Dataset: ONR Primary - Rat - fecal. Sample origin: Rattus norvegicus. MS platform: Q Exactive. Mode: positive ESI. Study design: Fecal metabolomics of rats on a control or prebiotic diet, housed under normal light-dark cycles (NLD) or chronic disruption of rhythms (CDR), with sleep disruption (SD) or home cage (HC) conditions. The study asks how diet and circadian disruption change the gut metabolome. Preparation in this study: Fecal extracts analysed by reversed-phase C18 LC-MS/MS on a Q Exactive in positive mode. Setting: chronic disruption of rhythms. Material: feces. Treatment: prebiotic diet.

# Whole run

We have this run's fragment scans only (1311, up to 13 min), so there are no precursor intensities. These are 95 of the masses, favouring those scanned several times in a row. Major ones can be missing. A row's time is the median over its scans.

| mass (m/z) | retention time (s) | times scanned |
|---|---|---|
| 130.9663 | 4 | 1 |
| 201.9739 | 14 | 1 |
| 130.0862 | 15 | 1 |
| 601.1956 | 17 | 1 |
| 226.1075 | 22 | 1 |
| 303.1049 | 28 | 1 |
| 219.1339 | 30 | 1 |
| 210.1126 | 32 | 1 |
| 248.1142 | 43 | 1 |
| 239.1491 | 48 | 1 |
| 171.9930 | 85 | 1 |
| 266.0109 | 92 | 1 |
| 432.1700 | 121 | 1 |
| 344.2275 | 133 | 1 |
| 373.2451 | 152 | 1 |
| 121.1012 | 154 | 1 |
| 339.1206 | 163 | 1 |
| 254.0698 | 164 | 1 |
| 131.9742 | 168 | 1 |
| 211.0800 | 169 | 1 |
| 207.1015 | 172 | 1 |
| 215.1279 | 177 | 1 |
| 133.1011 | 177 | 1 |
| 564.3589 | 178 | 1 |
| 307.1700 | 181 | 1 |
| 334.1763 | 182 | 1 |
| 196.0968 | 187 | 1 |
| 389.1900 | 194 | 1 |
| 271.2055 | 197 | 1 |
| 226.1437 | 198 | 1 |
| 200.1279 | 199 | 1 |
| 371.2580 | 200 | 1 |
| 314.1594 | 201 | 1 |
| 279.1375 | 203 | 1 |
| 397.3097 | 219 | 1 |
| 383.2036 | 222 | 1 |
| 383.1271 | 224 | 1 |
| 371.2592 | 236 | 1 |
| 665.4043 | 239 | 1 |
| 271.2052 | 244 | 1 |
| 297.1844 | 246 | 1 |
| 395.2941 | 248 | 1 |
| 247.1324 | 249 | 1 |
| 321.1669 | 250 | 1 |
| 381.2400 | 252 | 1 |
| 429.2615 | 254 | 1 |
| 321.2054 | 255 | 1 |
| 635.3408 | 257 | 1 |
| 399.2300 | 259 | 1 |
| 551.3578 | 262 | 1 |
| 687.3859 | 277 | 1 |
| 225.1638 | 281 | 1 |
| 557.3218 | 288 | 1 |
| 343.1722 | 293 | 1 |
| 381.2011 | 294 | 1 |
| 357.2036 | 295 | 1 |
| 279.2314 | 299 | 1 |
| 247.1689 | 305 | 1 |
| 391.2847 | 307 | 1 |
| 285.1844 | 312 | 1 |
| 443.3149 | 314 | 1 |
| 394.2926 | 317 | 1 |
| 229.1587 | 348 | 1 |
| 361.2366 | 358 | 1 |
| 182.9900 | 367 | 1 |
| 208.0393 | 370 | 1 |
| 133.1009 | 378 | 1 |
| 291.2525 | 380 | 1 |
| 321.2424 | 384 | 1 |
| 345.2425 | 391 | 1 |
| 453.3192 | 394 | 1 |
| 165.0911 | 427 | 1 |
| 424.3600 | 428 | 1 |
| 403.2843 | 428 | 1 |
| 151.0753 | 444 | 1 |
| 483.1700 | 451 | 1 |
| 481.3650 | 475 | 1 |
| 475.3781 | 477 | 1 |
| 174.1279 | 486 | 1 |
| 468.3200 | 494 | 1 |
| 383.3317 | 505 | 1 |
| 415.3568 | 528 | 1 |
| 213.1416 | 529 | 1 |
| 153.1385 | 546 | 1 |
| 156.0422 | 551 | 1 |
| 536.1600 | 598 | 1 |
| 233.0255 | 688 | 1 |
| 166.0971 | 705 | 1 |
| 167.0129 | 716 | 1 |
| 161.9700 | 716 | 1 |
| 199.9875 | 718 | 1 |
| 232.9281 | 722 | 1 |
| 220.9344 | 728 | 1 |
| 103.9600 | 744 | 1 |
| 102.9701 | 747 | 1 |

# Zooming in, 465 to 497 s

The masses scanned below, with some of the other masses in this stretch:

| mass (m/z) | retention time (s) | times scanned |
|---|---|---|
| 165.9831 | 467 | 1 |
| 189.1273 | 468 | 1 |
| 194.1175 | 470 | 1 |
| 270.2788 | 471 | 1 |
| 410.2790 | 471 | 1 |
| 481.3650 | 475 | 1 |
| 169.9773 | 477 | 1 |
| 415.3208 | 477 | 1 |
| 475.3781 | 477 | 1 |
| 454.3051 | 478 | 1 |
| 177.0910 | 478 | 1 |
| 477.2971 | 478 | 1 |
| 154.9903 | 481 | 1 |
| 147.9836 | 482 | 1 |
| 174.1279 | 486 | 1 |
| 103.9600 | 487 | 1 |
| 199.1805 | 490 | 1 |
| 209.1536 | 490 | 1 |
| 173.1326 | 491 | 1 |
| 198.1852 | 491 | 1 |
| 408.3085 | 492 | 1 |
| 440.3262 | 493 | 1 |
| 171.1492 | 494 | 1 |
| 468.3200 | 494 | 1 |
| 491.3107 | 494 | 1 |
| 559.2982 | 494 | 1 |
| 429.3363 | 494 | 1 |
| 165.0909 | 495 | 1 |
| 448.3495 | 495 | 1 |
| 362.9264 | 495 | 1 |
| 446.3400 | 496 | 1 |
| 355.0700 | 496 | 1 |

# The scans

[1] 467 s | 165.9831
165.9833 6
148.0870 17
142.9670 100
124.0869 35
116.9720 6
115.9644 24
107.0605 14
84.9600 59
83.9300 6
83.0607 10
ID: Reads as inorganic or metal-containing ion. (p = 0.80)

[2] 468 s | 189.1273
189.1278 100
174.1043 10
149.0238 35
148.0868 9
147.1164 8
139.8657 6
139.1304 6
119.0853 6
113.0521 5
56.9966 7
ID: Best ion formula, uncertain: C13H17O+. This scan alone may not settle the call.

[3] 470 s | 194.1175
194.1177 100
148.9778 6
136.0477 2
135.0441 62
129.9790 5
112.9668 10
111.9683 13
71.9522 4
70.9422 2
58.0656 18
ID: C11H16NO2+; most likely C11H16NO2 as [M]+. No structure assigned. (p = 0.75).
Ranked candidates for C11H16NO2 [M]+: (4-carboxyphenyl)methyl-trimethylazanium, C[N+](C)(C)Cc1ccc(C(=O)O)cc1 0.53; not listed 0.47

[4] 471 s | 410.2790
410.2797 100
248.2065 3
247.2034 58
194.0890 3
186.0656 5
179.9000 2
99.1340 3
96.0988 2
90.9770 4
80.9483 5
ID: Best ion formula, uncertain: C25H36N3O2+. This scan alone may not settle the call. (p = 0.71)

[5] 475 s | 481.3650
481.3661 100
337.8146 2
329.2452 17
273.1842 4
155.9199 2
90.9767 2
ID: Best ion formula, uncertain: C30H50NaO3+. This scan alone may not settle the call. (p = 0.69)

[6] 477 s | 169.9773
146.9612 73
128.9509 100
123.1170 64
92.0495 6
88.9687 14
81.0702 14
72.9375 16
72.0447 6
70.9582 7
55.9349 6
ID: Reads as inorganic or metal-containing ion. (p = 0.80)

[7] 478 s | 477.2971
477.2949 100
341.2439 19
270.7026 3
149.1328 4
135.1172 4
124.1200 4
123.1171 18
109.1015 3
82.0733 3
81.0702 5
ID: Ranked ion formulas (unconfirmed): C24H46O7P+, score 0.37. By mass alone: 149.1328 C11H17+, 135.1172 C10H15+, 123.1171 C9H15+, 109.1015 C8H13+, 81.0702 C6H9+.

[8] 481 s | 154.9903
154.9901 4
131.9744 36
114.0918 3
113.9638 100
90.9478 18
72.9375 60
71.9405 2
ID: Reads as inorganic or metal-containing ion. (p = 0.80)

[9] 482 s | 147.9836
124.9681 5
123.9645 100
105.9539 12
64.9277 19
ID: Reads as inorganic or metal-containing ion. (p = 0.80)

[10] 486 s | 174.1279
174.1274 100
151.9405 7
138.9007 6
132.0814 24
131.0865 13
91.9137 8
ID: C12H16N+; most likely C12H15N as [M+H]+. No structure assigned. (p = 0.88).
Ranked candidates for C12H15N [M+H]+: MPTP, CN1CC=C(c2ccccc2)CC1 0.34; not listed 0.66

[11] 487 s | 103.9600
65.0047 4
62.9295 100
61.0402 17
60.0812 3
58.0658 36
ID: Reads as inorganic or metal-containing ion. This scan alone may not settle the call. (p = 0.78)

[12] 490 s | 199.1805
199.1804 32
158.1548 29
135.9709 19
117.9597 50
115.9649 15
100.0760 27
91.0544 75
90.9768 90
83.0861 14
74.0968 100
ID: Assigned product ions: 158.1548 C9H20NO+, 100.0760 C5H10NO+, 91.0544 C7H7+, 83.0861 C6H11+, 74.0968 C4H12N+. Best ion formula, uncertain: C11H23N2O+. (p = 0.61). Likely class: Organic carbonic acids and derivatives.
Ranked candidates for C11H22N2O [M+H]+: 3-cyclohexyl-1,1-diethylurea, CCN(CC)C(=O)NC1CCCCC1 0.49; not listed 0.51

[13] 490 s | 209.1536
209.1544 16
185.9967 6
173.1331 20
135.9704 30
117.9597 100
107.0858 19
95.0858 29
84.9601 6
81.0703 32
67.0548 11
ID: Best ion formula, uncertain: C13H21O2+. Much of the strong signal is not assigned to this ion.

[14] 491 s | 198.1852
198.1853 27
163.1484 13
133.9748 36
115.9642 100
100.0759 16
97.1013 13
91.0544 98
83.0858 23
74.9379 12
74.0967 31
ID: Assigned product ions: 91.0544 C7H7+, 83.0858 C6H11+, 74.0967 C4H12N+. The ion is C12H24NO+. (p = 0.99)

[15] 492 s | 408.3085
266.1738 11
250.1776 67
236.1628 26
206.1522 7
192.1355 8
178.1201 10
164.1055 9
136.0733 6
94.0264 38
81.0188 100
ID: Ranked ion formulas (unconfirmed): C22H43NNaO4+, score 0.08.

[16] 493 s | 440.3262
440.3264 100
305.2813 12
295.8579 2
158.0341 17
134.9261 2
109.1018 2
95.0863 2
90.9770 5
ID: By mass alone: 109.1018 C8H13+, 95.0863 C7H11+.

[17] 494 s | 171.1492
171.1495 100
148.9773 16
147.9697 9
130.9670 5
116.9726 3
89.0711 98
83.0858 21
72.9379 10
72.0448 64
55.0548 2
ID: Fragments: 89.0711 C3H9N2O+, 83.0858 C6H11+, 72.0448 C3H6NO+. Tentatively 3-Cyclohexyl-1,1-dimethylurea, CN(C)C(=O)NC1CCCCC1 (C9H18N2O, [M+H]+). (p = 0.59).
Ranked candidates for C9H18N2O [M+H]+: 3-Cyclohexyl-1,1-dimethylurea, CN(C)C(=O)NC1CCCCC1 0.59; not listed 0.41

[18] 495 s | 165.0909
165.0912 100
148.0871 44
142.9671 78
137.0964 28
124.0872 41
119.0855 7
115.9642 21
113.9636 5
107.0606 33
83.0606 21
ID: C10H13O2+; most likely C10H12O2 as [M+H]+. No structure assigned.

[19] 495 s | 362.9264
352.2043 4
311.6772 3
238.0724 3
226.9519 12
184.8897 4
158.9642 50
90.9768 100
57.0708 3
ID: Reads as salt cluster ion. (p = 0.94)

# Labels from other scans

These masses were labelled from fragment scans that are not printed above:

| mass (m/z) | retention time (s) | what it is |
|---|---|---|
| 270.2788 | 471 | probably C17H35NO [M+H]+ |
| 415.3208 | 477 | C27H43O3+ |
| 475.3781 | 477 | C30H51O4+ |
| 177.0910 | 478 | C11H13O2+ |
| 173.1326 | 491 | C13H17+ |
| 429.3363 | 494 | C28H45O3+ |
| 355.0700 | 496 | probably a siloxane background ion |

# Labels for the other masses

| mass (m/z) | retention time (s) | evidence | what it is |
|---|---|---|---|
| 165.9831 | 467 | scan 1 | probably an inorganic or metal-containing ion |
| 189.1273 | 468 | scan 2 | tentatively C13H17O+ |
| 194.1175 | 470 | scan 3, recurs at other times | probably C11H16NO2 [M]+ (perhaps background, or a peak's tail) |
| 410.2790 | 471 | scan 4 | tentatively C25H36N3O2+ |
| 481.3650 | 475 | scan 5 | tentatively C30H50NaO3+ |
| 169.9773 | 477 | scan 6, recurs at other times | probably an inorganic or metal-containing ion (perhaps background, or a peak's tail) |
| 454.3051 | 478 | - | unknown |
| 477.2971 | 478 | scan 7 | unknown |
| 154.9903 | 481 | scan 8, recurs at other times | probably an inorganic or metal-containing ion (perhaps background, or a peak's tail) |
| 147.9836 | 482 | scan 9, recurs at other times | probably an inorganic or metal-containing ion (perhaps background, or a peak's tail) |
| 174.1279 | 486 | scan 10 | probably C12H15N [M+H]+ |
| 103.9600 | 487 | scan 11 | probably an inorganic or metal-containing ion |
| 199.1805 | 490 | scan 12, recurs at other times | tentatively C11H23N2O+ (perhaps background, or a peak's tail) |
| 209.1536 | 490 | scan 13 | tentatively C13H21O2+ (the spectrum may be mixed) |
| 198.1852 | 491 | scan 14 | C12H24NO+ |
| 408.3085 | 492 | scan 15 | unknown |
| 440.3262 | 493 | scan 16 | unknown |
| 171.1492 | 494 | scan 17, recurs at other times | tentatively 3-Cyclohexyl-1,1-dimethylurea, C9H18N2O [M+H]+ (perhaps background, or a peak's tail) |
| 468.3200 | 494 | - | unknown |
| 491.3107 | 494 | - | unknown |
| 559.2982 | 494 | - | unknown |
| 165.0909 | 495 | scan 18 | probably C10H12O2 [M+H]+ |
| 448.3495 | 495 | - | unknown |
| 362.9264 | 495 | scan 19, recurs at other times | probably a salt cluster ion (perhaps background, or a peak's tail) |
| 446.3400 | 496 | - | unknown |